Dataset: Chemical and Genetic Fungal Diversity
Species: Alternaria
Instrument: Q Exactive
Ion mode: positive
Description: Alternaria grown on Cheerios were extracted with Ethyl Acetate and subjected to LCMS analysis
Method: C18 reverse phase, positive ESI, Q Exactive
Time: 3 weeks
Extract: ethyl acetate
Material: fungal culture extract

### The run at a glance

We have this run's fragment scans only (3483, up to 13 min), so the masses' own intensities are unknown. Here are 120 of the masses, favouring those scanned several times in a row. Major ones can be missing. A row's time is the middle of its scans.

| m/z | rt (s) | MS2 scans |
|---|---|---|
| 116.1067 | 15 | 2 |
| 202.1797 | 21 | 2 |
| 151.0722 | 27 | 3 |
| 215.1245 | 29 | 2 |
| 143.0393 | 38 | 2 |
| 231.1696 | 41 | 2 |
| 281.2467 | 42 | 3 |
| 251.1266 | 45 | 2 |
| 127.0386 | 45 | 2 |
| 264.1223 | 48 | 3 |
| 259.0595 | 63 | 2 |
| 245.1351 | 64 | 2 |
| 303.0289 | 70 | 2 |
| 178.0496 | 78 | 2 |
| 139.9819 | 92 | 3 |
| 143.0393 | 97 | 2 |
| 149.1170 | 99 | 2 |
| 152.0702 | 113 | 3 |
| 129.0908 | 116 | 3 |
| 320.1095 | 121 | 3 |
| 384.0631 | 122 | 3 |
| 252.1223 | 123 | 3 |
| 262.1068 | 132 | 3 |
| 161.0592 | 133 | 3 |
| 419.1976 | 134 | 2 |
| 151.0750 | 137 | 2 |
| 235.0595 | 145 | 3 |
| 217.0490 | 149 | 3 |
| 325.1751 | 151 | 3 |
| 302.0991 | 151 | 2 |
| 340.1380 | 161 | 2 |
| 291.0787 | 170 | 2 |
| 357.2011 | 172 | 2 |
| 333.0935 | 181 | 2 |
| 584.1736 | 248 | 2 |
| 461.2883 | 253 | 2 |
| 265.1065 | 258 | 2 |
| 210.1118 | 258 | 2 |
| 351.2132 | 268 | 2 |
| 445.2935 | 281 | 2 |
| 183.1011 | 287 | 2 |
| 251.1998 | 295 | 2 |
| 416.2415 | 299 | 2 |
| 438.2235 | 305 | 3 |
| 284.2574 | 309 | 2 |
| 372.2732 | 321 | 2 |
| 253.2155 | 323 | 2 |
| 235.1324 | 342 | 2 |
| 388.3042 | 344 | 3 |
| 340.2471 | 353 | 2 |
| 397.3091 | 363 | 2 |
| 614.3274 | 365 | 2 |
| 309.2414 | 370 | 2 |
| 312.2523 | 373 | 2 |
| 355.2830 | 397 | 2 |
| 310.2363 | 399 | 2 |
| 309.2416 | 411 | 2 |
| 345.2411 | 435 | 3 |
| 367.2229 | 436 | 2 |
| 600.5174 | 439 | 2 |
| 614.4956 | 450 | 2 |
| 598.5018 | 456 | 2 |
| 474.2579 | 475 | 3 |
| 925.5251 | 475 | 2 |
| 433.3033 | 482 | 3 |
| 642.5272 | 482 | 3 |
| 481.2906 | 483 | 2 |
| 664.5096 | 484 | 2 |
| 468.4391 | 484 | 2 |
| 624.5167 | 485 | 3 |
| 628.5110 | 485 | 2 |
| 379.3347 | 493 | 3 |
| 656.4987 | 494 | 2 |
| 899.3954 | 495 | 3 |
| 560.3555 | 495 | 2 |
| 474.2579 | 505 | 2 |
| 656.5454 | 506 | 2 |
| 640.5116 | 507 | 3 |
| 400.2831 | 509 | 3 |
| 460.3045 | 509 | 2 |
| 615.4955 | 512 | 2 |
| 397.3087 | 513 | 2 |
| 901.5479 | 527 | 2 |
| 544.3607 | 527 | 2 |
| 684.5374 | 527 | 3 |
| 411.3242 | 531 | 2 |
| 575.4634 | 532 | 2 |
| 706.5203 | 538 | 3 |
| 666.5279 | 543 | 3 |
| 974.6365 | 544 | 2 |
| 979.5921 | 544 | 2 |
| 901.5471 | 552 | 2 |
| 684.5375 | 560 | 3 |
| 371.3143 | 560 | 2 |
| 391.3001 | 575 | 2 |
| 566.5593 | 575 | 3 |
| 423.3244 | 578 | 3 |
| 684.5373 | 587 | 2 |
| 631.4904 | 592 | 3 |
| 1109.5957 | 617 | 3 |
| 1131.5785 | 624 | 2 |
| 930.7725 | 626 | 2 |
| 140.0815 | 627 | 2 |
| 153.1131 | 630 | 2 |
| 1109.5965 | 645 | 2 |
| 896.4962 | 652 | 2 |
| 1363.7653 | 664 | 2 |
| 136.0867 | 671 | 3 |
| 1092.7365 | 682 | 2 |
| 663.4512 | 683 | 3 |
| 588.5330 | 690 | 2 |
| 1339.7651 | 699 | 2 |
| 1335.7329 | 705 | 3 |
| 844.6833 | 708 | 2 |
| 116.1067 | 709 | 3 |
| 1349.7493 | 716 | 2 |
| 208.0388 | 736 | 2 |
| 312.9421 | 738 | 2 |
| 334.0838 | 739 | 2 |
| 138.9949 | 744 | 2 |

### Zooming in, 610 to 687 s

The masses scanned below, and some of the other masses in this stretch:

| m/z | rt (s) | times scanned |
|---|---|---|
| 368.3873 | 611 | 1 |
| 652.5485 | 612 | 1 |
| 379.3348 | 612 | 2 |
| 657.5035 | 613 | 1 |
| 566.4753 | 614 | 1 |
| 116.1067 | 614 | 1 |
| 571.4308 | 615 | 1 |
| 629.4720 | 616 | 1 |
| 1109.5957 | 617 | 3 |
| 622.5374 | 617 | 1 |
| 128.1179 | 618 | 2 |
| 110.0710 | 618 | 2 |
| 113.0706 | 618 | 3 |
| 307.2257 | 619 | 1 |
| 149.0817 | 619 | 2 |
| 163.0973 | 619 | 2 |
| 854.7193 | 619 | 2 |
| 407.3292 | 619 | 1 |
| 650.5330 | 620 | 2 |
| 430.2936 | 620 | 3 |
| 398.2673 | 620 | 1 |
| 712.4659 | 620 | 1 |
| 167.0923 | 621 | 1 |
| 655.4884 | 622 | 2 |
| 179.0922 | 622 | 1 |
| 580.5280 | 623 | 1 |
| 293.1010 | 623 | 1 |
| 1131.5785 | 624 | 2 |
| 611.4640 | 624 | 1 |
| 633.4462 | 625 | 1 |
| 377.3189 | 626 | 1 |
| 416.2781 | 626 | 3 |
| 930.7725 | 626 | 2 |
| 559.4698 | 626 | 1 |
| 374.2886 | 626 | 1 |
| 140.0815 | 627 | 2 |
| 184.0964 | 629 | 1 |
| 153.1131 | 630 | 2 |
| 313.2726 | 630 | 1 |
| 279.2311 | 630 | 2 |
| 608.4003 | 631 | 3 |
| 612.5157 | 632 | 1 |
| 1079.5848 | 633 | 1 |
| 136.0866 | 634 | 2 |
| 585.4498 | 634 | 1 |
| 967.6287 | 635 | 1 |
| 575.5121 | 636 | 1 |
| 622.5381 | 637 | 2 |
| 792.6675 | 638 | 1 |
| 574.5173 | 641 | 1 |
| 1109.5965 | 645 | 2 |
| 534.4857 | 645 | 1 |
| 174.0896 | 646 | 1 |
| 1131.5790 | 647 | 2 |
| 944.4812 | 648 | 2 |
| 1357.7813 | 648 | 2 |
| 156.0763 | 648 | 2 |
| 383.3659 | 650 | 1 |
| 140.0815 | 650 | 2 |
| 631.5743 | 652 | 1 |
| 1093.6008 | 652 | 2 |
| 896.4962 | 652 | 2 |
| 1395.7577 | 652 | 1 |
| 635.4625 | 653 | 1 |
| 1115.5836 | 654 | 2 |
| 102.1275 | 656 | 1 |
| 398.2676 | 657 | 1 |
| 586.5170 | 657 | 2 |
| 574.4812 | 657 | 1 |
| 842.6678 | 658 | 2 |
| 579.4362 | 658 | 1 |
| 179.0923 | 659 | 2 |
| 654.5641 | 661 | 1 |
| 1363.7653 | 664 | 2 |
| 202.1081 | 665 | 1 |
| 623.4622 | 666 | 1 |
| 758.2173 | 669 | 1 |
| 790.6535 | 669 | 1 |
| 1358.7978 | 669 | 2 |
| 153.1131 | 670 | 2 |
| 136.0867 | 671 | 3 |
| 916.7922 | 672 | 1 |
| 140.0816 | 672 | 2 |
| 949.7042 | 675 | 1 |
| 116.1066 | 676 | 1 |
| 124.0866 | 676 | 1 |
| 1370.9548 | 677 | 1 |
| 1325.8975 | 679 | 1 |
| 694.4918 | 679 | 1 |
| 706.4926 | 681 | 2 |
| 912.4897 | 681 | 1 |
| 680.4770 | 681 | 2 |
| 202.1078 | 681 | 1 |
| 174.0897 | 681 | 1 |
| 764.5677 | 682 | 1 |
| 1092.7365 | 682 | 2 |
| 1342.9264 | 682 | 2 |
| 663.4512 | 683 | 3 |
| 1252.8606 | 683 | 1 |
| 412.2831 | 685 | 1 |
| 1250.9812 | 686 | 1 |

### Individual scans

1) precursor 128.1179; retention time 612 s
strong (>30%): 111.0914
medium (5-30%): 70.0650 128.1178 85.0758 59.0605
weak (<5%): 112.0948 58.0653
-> The ion is C6H14N3+.
Annotated peaks: 128.1178 precursor; 111.0914 C6H11N2+ (loss of NH3); 85.0758 C4H9N2+ (loss of C2H5N); 70.0650 C4H8N+ (loss of C2H6N2); 59.0605 C2H7N2+ (loss of C4H7N); 58.0653 C3H8N+ (loss of C3H6N2)
Candidates for C6H13N3 [M+H]+, with the chance of each: 2-(2-methyl-4,5-dihydroimidazol-1-yl)ethanamine, CC1=NCCN1CCN 10%; something else 90%

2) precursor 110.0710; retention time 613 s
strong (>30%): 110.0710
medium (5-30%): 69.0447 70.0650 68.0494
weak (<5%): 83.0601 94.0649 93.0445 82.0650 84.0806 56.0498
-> The ion is C5H8N3+.
Annotated peaks: 110.0710 precursor; 93.0445 C5H5N2+ (loss of NH3); 83.0601 C4H7N2+ (loss of HCN); 70.0650 C4H8N+ (loss of CN2); 69.0447 C3H5N2+ (loss of C2H3N); 68.0494 C4H6N+ (loss of CH2N2); 56.0498 C3H6N+ (loss of C2H2N2)

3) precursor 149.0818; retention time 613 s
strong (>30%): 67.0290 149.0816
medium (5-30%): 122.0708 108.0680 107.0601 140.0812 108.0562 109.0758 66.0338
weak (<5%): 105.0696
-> The ion is C7H9N4+.
Annotated peaks: 149.0816 precursor; 122.0708 C6H8N3+ (loss of HCN); 109.0758 C6H9N2+ (loss of CN2); 108.0680 C6H8N2+•; 108.0562 C5H6N3+ (loss of C2H3N); 107.0601 C6H7N2+ (loss of CH2N2); 67.0290 C3H3N2+ (loss of C4H6N2); 66.0338 C4H4N+ (loss of C3H5N3)

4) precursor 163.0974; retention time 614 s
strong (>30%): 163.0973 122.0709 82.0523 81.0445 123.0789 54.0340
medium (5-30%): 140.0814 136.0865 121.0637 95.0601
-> The ion is C8H11N4+.
Annotated peaks: 163.0973 precursor; 136.0865 C7H10N3+ (loss of HCN); 123.0789 C6H9N3+•; 122.0709 C6H8N3+ (loss of C2H3N); 121.0637 C6H7N3+•; 95.0601 C5H7N2+ (loss of C3H4N2); 81.0445 C4H5N2+ (loss of C4H6N2); 54.0340 C3H4N+

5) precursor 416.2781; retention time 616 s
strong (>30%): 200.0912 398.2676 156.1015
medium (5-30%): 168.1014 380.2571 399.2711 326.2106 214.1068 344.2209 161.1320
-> Level 3: related to the [M+H]+ ion of a known compound, CCC(C)c1c(O)c(C(=O)C2C3C(C)CC(C)CC3C=CC2C2(C)OC2C)c(O)n1C, with -CH2 (-14.0157 Da). Formula C25H37NO4, [M+H]+. Suggests one CH2 fewer (demethylated form or lower homolog). The link is tentative.
Annotated peaks: 398.2676 C25H36NO3+ (loss of H2O); 380.2571 C25H34NO2+ (loss of 2 H2O); 344.2209 C21H30NO3+ (loss of C4H8O); 326.2106 C21H28NO2+ (loss of C4H10O2); 214.1068 C10H16NO4+; 200.0912 C9H14NO4+; 168.1014 C9H14NO2+; 161.1320 C12H17+; 156.1015 C8H14NO2+

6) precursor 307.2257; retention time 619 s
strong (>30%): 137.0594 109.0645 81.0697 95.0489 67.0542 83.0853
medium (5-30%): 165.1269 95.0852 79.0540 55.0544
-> Level 3: related to the [M+H]+ ion of 14-(hydroxymethyl)-5,9-dimethyltetracyclo[11.2.1.0,.0,]hexadecan-5-ol, CC1(O)CCCC2(C)C1CCC13CC(CO)C(CCC12)C3, with +O -H2 (+13.9793 Da). That gives C19H30O3 ([M+H]+). Treat the relationship as a lead only.
Annotated peaks: 137.0594 C8H9O2+; 109.0645 C7H9O+; 95.0852 C7H11+; 95.0489 C6H7O+; 83.0853 C6H11+; 81.0697 C6H9+; 79.0540 C6H7+; 67.0542 C5H7+; 55.0544 C4H7+

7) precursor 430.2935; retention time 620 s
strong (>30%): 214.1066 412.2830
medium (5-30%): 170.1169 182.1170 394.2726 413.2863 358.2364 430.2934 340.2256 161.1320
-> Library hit: CCC(C)c1c(O)c(C(=O)C2C3C(C)CC(C)CC3C=CC2C2(C)OC2C)c(O)n1C; C26H39NO4; [M+H]+.
Annotated peaks: 430.2934 precursor; 412.2830 C26H38NO3+ (loss of H2O); 394.2726 C26H36NO2+ (loss of 2 H2O); 358.2364 C22H32NO3+ from *C1C=CC2CC(C)CC(C)C2C1C(=O)c1c(O)c(C(C)CC)n(C)c1O; 340.2256 C22H30NO2+ (loss of C4H10O2); 214.1066 C10H16NO4+; 182.1170 C10H16NO2+; 170.1169 C9H16NO2+ from *c1c(O)c(C(C)CC)n(C)c1O; 161.1320 C12H17+

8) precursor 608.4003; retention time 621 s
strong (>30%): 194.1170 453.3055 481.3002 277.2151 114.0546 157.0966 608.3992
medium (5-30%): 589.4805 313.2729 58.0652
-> C31H54N5O7+; most likely C31H53N5O7 as [M+H]+. No structure assigned. Likely class: Peptidomimetics.
Annotated peaks: 608.3992 precursor; 481.3002 C24H41N4O6+; 453.3055 C23H41N4O5+; 313.2729 C19H37O3+; 277.2151 C18H29O2+; 194.1170 C11H16NO2+; 157.0966 C7H13N2O2+; 114.0546 C5H8NO2+; 58.0652 C3H8N+
Candidates for C31H53N5O7 [M+H]+, with the chance of each: CCC(C)C1NC(=O)C2CCCN2C(=O)C(C(C)CC)OC(=O)CCNC(=O)C(C)N(C)C(=O)C(C(C)CC)N(C)C1=O 10%; CCC(C)C1N=C(O)C2CCCN2C(=O)C(CC(C)C)OC(=O)CCN=C(O)C(C)N(C)C(=O)C(C(C)CC)N(C)C1=O 6%; something else 84%

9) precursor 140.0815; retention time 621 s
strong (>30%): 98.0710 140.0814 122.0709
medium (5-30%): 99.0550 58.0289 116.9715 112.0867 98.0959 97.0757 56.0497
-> The ion is C6H10N3O+.
Annotated peaks: 140.0814 precursor; 122.0709 C6H8N3+ (loss of H2O); 112.0867 C5H10N3+ (loss of CO); 99.0550 C4H7N2O+ (loss of C2H3N); 98.0710 C4H8N3+ (loss of C2H2O); 97.0757 C5H9N2+ (loss of HNCO); 58.0289 C2H4NO+ (loss of C4H6N2); 56.0497 C3H6N+ (loss of C3H4N2O)

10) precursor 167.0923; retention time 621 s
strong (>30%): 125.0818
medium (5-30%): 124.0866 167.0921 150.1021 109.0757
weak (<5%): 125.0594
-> C7H11N4O+; most likely C7H10N4O as [M+H]+. No structure assigned. Likely class: Organonitrogen compounds.
Annotated peaks: 167.0921 precursor; 125.0818 C5H9N4+ (loss of C2H2O); 124.0866 C6H10N3+ (loss of HNCO); 109.0757 C6H9N2+ (loss of CH2N2O)
Candidates for C7H10N4O [M+H]+, with the chance of each: CC(=O)Nc1nc(C)nc(C)n1 (in silico) 6%; CC(=O)Nc1nnc(C)c(C)n1 (in silico) 5%; N-[6-(methylamino)pyrimidin-4-yl]acetamide, CNc1cc(NC(C)=O)ncn1 4%; something else 85%

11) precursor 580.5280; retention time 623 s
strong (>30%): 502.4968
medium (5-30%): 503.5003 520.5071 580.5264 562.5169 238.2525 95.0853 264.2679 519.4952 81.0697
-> Tentative composition C36H70NO4+.
Annotated peaks: 580.5264 precursor; 562.5169 C36H68NO3+ (loss of H2O); 520.5071 C34H66NO2+ (loss of C2H4O2); 502.4968 C34H64NO+ (loss of C2H6O3); 264.2679 C18H34N+; 238.2525 C16H32N+; 95.0853 C7H11+; 81.0697 C6H9+

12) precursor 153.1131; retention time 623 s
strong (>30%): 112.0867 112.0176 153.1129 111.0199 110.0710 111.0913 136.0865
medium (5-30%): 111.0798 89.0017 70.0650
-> The ion is C7H13N4+.
Annotated peaks: 153.1129 precursor; 136.0865 C7H10N3+ (loss of NH3); 112.0867 C5H10N3+ (loss of C2H3N); 111.0913 C6H11N2+ (loss of CH2N2); 110.0710 C5H8N3+ (loss of C2H5N); 70.0650 C4H8N+ (loss of C3H5N3)

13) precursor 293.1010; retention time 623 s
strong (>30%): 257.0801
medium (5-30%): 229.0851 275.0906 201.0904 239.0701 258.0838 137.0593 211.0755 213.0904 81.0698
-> [M+H]+ of C15H16O6. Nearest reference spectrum Altenuene, COc1cc(O)c2c(c1)C1=CC(O)C(O)CC1(C)OC2=O; the fit is partial, so an isomer is as likely. Compound class: Benzopyrans.
Annotated peaks: 275.0906 C15H15O5+ (loss of H2O); 257.0801 C15H13O4+ (loss of 2 H2O); 239.0701 C15H11O3+ (loss of 3 H2O); 229.0851 C14H13O3+ (loss of CH2O2 + H2O); 213.0904 C14H13O2+ (loss of CH4O4); 211.0755 C14H11O2+; 201.0904 C13H13O2+ (loss of C2H4O4)

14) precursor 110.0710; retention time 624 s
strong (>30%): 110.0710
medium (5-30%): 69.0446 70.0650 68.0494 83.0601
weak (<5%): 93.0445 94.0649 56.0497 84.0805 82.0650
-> The ion is C5H8N3+.
Annotated peaks: 110.0710 precursor; 93.0445 C5H5N2+ (loss of NH3); 83.0601 C4H7N2+ (loss of HCN); 70.0650 C4H8N+ (loss of CN2); 69.0446 C3H5N2+ (loss of C2H3N); 68.0494 C4H6N+ (loss of CH2N2); 56.0497 C3H6N+ (loss of C2H2N2)

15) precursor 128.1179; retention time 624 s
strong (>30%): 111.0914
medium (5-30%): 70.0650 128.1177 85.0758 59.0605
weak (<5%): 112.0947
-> The ion is C6H14N3+.
Annotated peaks: 128.1177 precursor; 111.0914 C6H11N2+ (loss of NH3); 85.0758 C4H9N2+ (loss of C2H5N); 70.0650 C4H8N+ (loss of C2H6N2); 59.0605 C2H7N2+ (loss of C4H7N)
Candidates for C6H13N3 [M+H]+, with the chance of each: 2-(2-methyl-4,5-dihydroimidazol-1-yl)ethanamine, CC1=NCCN1CCN 10%; something else 90%

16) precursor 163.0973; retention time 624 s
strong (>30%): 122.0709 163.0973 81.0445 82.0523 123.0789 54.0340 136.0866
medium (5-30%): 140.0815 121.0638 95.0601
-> The ion is C8H11N4+.
Annotated peaks: 163.0973 precursor; 136.0866 C7H10N3+ (loss of HCN); 123.0789 C6H9N3+•; 122.0709 C6H8N3+ (loss of C2H3N); 95.0601 C5H7N2+ (loss of C3H4N2); 81.0445 C4H5N2+ (loss of C4H6N2); 54.0340 C3H4N+

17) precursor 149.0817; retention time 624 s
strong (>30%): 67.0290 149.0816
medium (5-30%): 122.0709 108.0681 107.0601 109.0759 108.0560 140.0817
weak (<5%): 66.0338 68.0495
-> The ion is C7H9N4+.
Annotated peaks: 149.0816 precursor; 122.0709 C6H8N3+ (loss of HCN); 109.0759 C6H9N2+ (loss of CN2); 108.0681 C6H8N2+•; 108.0560 C5H6N3+ (loss of C2H3N); 107.0601 C6H7N2+ (loss of CH2N2); 68.0495 C4H6N+ (loss of C3H3N3); 67.0290 C3H3N2+ (loss of C4H6N2); 66.0338 C4H4N+ (loss of C3H5N3)

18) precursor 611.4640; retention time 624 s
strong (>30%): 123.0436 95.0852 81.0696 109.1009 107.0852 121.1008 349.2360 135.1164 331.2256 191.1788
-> Tentative composition C39H63O5+. Another ion of the same compound would help confirm this.
Annotated peaks: 349.2360 C21H33O4+; 331.2256 C21H31O3+; 191.1788 C14H23+; 135.1164 C10H15+; 123.0436 C7H7O2+; 109.1009 C8H13+; 107.0852 C8H11+; 95.0852 C7H11+; 81.0696 C6H9+

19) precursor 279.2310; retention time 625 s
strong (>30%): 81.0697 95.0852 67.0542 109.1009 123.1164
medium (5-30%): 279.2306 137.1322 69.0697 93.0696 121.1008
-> The ion is C18H31O2+. Likely class: Fatty Acyls.
Annotated peaks: 279.2306 precursor; 137.1322 C10H17+; 123.1164 C9H15+; 109.1009 C8H13+; 95.0852 C7H11+; 93.0696 C7H9+; 81.0697 C6H9+; 69.0697 C5H9+; 67.0542 C5H7+

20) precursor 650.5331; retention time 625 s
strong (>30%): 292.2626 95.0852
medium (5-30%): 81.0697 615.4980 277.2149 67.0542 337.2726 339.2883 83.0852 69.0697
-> The ion is C39H72NO6+. Likely class: Glycerolipids.
Annotated peaks: 615.4980 C39H67O5+ (loss of H2O + NH3); 339.2883 C21H39O3+; 337.2726 C21H37O3+; 292.2626 C19H34NO+; 277.2149 C18H29O2+; 95.0852 C7H11+; 83.0852 C6H11+; 81.0697 C6H9+; 69.0697 C5H9+; 67.0542 C5H7+

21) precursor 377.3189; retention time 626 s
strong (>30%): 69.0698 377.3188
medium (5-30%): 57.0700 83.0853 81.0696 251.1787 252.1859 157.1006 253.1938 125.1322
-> The ion is C28H41+. Likely class: Steroids and steroid derivatives.
Annotated peaks: 377.3188 precursor; 253.1938 C19H25+; 252.1859 C19H24+•; 251.1787 C19H23+; 157.1006 C12H13+; 125.1322 C9H17+; 83.0853 C6H11+; 81.0696 C6H9+; 69.0698 C5H9+; 57.0700 C4H9+

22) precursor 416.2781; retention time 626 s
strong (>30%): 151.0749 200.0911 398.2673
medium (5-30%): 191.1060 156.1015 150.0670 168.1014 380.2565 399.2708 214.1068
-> C25H38NO4+; most likely C25H37NO4 as [M+H]+. No structure assigned.
Annotated peaks: 398.2673 C25H36NO3+ (loss of H2O); 380.2565 C25H34NO2+ (loss of 2 H2O); 214.1068 C10H16NO4+; 200.0911 C9H14NO4+; 191.1060 C12H15O2+; 168.1014 C9H14NO2+; 156.1015 C8H14NO2+; 151.0749 C9H11O2+; 150.0670 C9H10O2+•
Candidates for C25H37NO4 [M+H]+, with the chance of each: CC1CC(C)C2C(C=CC(C3(C)OC3C)C2C(=O)C2=C(O)C(C(C)C)N(C)C2=O)C1 36%; something else 64%

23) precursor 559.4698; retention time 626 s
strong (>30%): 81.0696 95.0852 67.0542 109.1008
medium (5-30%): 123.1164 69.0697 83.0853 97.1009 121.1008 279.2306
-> Tentative composition C36H63O4+.
Annotated peaks: 279.2306 C18H31O2+; 123.1164 C9H15+; 109.1008 C8H13+; 97.1009 C7H13+; 95.0852 C7H11+; 83.0853 C6H11+; 81.0696 C6H9+; 69.0697 C5H9+; 67.0542 C5H7+

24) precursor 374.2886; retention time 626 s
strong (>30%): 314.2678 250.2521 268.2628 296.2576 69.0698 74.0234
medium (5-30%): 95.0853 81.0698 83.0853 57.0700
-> C20H40NO5+; most likely C20H39NO5 as [M+H]+. No structure assigned. Likely class: Carboxylic acids and derivatives.
Annotated peaks: 314.2678 C18H36NO3+ (loss of C2H4O2); 296.2576 C18H34NO2+ (loss of C2H6O3); 268.2628 C17H34NO+; 250.2521 C17H32N+; 95.0853 C7H11+; 83.0853 C6H11+; 81.0698 C6H9+; 74.0234 C2H4NO2+; 69.0698 C5H9+; 57.0700 C4H9+
Candidates for C20H39NO5 [M+H]+, with the chance of each: CCCCCCCCCCCCCC(CC(O)C(N)C(=O)O)OC(C)=O (in silico) 12%; something else 88%

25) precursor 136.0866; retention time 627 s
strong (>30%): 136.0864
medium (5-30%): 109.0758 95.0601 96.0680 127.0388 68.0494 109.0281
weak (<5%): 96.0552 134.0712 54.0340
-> The ion is C7H10N3+.
Annotated peaks: 136.0864 precursor; 109.0758 C6H9N2+ (loss of HCN); 96.0552 C4H6N3+ (loss of C3H4); 95.0601 C5H7N2+ (loss of C2H3N); 68.0494 C4H6N+ (loss of C3H4N2); 54.0340 C3H4N+ (loss of C4H6N2)

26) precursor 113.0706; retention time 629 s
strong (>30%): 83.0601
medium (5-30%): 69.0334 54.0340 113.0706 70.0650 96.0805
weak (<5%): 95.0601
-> The ion is C5H9N2O+.
Annotated peaks: 113.0706 precursor; 95.0601 C5H7N2+ (loss of H2O); 83.0601 C4H7N2+ (loss of CH2O); 70.0650 C4H8N+ (loss of HNCO); 69.0334 C4H5O+ (loss of CH4N2); 54.0340 C3H4N+ (loss of C2H5NO)

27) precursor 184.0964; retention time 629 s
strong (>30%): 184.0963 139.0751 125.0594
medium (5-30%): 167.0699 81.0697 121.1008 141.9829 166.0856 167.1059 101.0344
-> The ion is C9H14NO3+.
Annotated peaks: 184.0963 precursor; 167.0699 C9H11O3+ (loss of NH3); 166.0856 C9H12NO2+ (loss of H2O); 139.0751 C8H11O2+ (loss of CH3NO); 125.0594 C7H9O2+ (loss of C2H5NO); 81.0697 C6H9+
Candidates for C9H13NO3 [M+H]+, with the chance of each: 3-Aipta, CC(=O)C1=C(O)C(C(C)C)NC1=O 17%; something else 83%

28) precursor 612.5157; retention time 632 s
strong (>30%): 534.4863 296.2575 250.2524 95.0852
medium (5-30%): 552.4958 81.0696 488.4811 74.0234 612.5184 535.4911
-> Losses from the precursor: C2H4O2 to 552.4958. Fragments with one fitting formula: 95.0852 C7H11+, 81.0696 C6H9+, 74.0234 C2H4NO2+. Formula: undetermined. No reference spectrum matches.

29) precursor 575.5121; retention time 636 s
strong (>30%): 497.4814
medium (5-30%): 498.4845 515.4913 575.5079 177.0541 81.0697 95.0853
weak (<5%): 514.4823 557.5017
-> Tentative composition C36H67N2O3+.
Annotated peaks: 575.5079 precursor; 557.5017 C36H65N2O2+ (loss of H2O); 515.4913 C34H63N2O+ (loss of C2H4O2); 497.4814 C34H61N2+ (loss of C2H6O3); 177.0541 C10H9O3+; 95.0853 C7H11+; 81.0697 C6H9+

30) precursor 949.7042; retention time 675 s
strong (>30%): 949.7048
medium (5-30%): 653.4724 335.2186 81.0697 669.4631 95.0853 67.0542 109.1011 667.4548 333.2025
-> Fragments with one fitting formula: 109.1011 C8H13+, 95.0853 C7H11+, 81.0697 C6H9+, 67.0542 C5H7+. Formula: undetermined. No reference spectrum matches.

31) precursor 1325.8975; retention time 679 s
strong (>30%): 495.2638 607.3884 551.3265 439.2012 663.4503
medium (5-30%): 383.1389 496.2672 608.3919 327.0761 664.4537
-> Likely Tris(2,4-di-tert-butylphenyl)phosphate, CC(C)(C)c1ccc(OP(=O)(Oc2ccc(C(C)(C)C)cc2C(C)(C)C)Oc2ccc(C(C)(C)C)cc2C(C)(C)C)c(C(C)(C)C)c1 (C42H63O4P, [2M+H]+). Likely class: Organic phosphoric acids and derivatives. Another ion of the same compound would help confirm this.
Annotated peaks: 439.2012 C26H32O4P+; 383.1389 C22H24O4P+; 327.0761 C18H16O4P+

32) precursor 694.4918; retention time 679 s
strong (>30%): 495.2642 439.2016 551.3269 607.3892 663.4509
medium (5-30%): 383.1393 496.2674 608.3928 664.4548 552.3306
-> Losses from the precursor: CH5N to 663.4509. Formula: undetermined. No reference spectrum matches.

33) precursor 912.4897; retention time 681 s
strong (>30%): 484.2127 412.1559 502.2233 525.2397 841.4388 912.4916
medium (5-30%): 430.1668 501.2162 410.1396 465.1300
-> Formula: undetermined. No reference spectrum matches.

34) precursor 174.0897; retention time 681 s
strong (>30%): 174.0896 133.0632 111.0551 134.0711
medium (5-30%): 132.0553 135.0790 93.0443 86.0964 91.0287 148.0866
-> Fragments with one fitting formula: 134.0711 C7H8N3+, 132.0553 C7H6N3+, 86.0964 C5H12N+. Often a marker: 86.0964 (leucine or isoleucine immonium); isomers are possible. Formula: undetermined. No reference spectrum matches.

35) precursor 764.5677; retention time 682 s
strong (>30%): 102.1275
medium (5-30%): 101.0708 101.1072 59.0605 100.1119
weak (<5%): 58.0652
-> Fragments with one fitting formula: 102.1275 C6H16N+, 101.1072 C5H13N2+, 101.0708 C4H9N2O+, 100.1119 C6H14N+, 59.0605 C2H7N2+. Formula: undetermined. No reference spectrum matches.

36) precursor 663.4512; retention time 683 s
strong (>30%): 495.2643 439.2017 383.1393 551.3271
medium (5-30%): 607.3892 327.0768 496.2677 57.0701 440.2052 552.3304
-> Appears at about the same time as scan 31, and the two masses fit one molecule, C42H63O4P, as [2M+H]+ there and [M+H]+ here. C42H63O4P, seen as [M+H]+. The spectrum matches Tris(2,4-di-tert-butylphenyl)phosphate, CC(C)(C)c1ccc(OP(=O)(Oc2ccc(C(C)(C)C)cc2C(C)(C)C)Oc2ccc(C(C)(C)C)cc2C(C)(C)C)c(C(C)(C)C)c1 (MSI level 2). (Organic acids and derivatives / Organic phosphoric acids and derivatives).
Annotated peaks: 607.3892 C38H56O4P+ (loss of C4H8); 551.3271 C34H48O4P+; 495.2643 C30H40O4P+; 439.2017 C26H32O4P+; 383.1393 C22H24O4P+; 327.0768 C18H16O4P+

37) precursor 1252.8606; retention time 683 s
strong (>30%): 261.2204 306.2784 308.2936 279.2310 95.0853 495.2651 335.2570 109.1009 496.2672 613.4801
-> Fragments with one fitting formula: 109.1009 C8H13+, 95.0853 C7H11+. Formula: undetermined. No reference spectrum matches.

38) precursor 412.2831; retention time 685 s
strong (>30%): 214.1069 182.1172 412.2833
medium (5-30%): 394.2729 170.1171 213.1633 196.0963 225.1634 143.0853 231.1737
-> The ion is C26H38NO3+. Likely class: Prenol lipids.
Annotated peaks: 412.2833 precursor; 394.2729 C26H36NO2+ (loss of H2O); 231.1737 C16H23O+; 225.1634 C17H21+; 213.1633 C16H21+; 196.0963 C10H14NO3+; 182.1172 C10H16NO2+; 170.1171 C9H16NO2+; 143.0853 C11H11+

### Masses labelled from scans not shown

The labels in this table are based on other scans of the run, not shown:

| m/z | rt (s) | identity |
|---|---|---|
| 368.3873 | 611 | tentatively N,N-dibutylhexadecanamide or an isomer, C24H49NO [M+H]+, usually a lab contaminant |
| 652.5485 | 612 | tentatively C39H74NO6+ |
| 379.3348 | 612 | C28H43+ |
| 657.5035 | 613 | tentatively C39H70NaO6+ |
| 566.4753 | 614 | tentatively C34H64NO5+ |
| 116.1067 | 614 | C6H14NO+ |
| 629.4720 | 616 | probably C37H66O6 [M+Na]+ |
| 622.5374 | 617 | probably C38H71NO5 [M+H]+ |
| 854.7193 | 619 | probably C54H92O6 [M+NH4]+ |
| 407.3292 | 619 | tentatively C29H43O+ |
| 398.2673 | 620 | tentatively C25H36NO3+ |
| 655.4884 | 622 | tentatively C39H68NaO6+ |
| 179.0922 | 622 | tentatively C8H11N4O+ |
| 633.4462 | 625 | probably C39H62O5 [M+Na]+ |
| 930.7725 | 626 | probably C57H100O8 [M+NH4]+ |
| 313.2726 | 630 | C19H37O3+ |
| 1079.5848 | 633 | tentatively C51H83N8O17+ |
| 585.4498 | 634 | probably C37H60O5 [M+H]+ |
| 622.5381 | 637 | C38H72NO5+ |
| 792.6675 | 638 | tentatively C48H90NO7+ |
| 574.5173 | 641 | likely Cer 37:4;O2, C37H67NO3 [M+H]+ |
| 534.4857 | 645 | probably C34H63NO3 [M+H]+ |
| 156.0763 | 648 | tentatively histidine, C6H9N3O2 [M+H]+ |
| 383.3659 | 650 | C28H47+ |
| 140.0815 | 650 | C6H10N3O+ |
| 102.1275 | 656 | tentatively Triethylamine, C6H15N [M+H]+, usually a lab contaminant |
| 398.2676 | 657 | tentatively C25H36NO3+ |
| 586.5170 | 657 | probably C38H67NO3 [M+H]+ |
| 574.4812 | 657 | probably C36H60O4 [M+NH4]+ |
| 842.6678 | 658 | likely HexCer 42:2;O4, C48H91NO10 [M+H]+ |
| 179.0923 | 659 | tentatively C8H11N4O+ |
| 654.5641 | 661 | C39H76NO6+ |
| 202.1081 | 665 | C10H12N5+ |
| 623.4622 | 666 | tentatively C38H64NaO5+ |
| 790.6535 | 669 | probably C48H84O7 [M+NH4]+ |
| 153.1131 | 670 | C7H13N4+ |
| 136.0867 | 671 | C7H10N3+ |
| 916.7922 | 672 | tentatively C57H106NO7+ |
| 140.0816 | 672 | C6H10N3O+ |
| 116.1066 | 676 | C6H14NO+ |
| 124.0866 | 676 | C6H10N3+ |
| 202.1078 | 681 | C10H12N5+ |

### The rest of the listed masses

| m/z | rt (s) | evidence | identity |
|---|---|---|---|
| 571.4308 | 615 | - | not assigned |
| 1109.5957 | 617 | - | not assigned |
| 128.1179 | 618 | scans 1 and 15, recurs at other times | C6H14N3+ (perhaps background, or a peak's tail) |
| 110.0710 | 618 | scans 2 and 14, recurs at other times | C5H8N3+ (perhaps background, or a peak's tail) |
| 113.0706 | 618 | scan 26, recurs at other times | C5H9N2O+ (perhaps background, or a peak's tail) |
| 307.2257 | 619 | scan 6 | probably C19H30O3 [M+H]+ |
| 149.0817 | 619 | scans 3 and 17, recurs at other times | C7H9N4+ (perhaps background, or a peak's tail) |
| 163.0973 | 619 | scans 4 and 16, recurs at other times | C8H11N4+ (perhaps background, or a peak's tail) |
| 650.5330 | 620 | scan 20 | C39H72NO6+ |
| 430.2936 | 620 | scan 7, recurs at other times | putatively CCC(C)c1c(O)c(C(=O)C2C3C(C)CC(C)CC3C=CC2C2(C)OC2C)c(O)n1C, C26H39NO4 [M+H]+ (perhaps background, or a peak's tail) |
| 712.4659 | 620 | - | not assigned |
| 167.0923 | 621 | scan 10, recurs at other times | probably C7H10N4O [M+H]+ (perhaps background, or a peak's tail) |
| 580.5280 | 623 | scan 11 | tentatively C36H70NO4+ |
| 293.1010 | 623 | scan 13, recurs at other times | tentatively Altenuene or an isomer, C15H16O6 [M+H]+ (perhaps background, or a peak's tail) |
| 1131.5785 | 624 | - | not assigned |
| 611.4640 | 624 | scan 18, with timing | probably [M+H]+ of the molecule that gives 633.4462 (C39H62O5) |
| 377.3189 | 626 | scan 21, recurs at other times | C28H41+ (perhaps background, or a peak's tail) |
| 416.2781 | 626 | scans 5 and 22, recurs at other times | probably C25H37NO4 [M+H]+ (perhaps background, or a peak's tail) |
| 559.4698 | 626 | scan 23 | tentatively C36H63O4+ |
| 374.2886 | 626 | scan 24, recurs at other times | probably C20H39NO5 [M+H]+ (perhaps background, or a peak's tail) |
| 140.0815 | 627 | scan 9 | C6H10N3O+ |
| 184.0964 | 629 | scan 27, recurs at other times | C9H14NO3+ (perhaps background, or a peak's tail) |
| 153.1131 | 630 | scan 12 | C7H13N4+ |
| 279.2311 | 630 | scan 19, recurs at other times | C18H31O2+ (perhaps background, or a peak's tail) |
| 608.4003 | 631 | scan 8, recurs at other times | probably C31H53N5O7 [M+H]+ (perhaps background, or a peak's tail) |
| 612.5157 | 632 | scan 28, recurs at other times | not assigned (perhaps background, or a peak's tail) |
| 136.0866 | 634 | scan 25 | C7H10N3+ |
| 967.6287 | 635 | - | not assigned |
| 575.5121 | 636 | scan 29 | tentatively C36H67N2O3+ |
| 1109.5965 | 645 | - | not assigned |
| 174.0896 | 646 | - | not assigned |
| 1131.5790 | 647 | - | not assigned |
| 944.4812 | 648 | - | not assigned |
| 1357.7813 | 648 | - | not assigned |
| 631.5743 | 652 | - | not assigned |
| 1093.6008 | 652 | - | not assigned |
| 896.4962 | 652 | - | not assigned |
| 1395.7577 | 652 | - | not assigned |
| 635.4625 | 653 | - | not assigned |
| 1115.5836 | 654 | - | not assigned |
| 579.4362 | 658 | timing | probably [M+Na]+ of the molecule that gives 574.4812 (C36H60O4) |
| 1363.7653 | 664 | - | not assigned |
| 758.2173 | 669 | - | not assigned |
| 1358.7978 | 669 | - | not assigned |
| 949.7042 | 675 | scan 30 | not assigned |
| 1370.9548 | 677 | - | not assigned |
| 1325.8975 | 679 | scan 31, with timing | probably [2M+H]+ of the molecule that gives 663.4512 (putatively Tris(2,4-di-tert-butylphenyl)phosphate), usually a lab contaminant |
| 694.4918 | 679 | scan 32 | not assigned |
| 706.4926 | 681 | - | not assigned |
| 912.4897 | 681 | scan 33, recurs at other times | not assigned (perhaps background, or a peak's tail) |
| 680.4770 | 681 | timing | probably [M+NH4]+ of the molecule that gives 663.4512 (putatively Tris(2,4-di-tert-butylphenyl)phosphate), usually a lab contaminant |
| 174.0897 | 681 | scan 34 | not assigned |
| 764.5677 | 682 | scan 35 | not assigned |
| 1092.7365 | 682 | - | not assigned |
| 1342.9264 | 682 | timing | probably [2M+NH4]+ of the molecule that gives 663.4512 (putatively Tris(2,4-di-tert-butylphenyl)phosphate), usually a lab contaminant |
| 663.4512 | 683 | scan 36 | putatively Tris(2,4-di-tert-butylphenyl)phosphate, C42H63O4P [M+H]+, usually a lab contaminant |
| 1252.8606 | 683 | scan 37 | not assigned |
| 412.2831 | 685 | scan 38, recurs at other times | C26H38NO3+ (perhaps background, or a peak's tail) |
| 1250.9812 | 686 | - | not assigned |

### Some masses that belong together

- At 625 s, 2 masses probably come from one molecule, C39H62O5: 633.4462 [M+Na]+ and 611.4640 [M+H]+.
- At 657 s, 2 masses probably come from one molecule, C36H60O4: 574.4812 [M+NH4]+ and 579.4362 [M+Na]+.
- At 683 s, 4 masses probably come from one molecule, putatively Tris(2,4-di-tert-butylphenyl)phosphate (C42H63O4P), usually a lab contaminant: 663.4512 [M+H]+, 680.4770 [M+NH4]+, 1325.8975 [2M+H]+ and 1342.9264 [2M+NH4]+.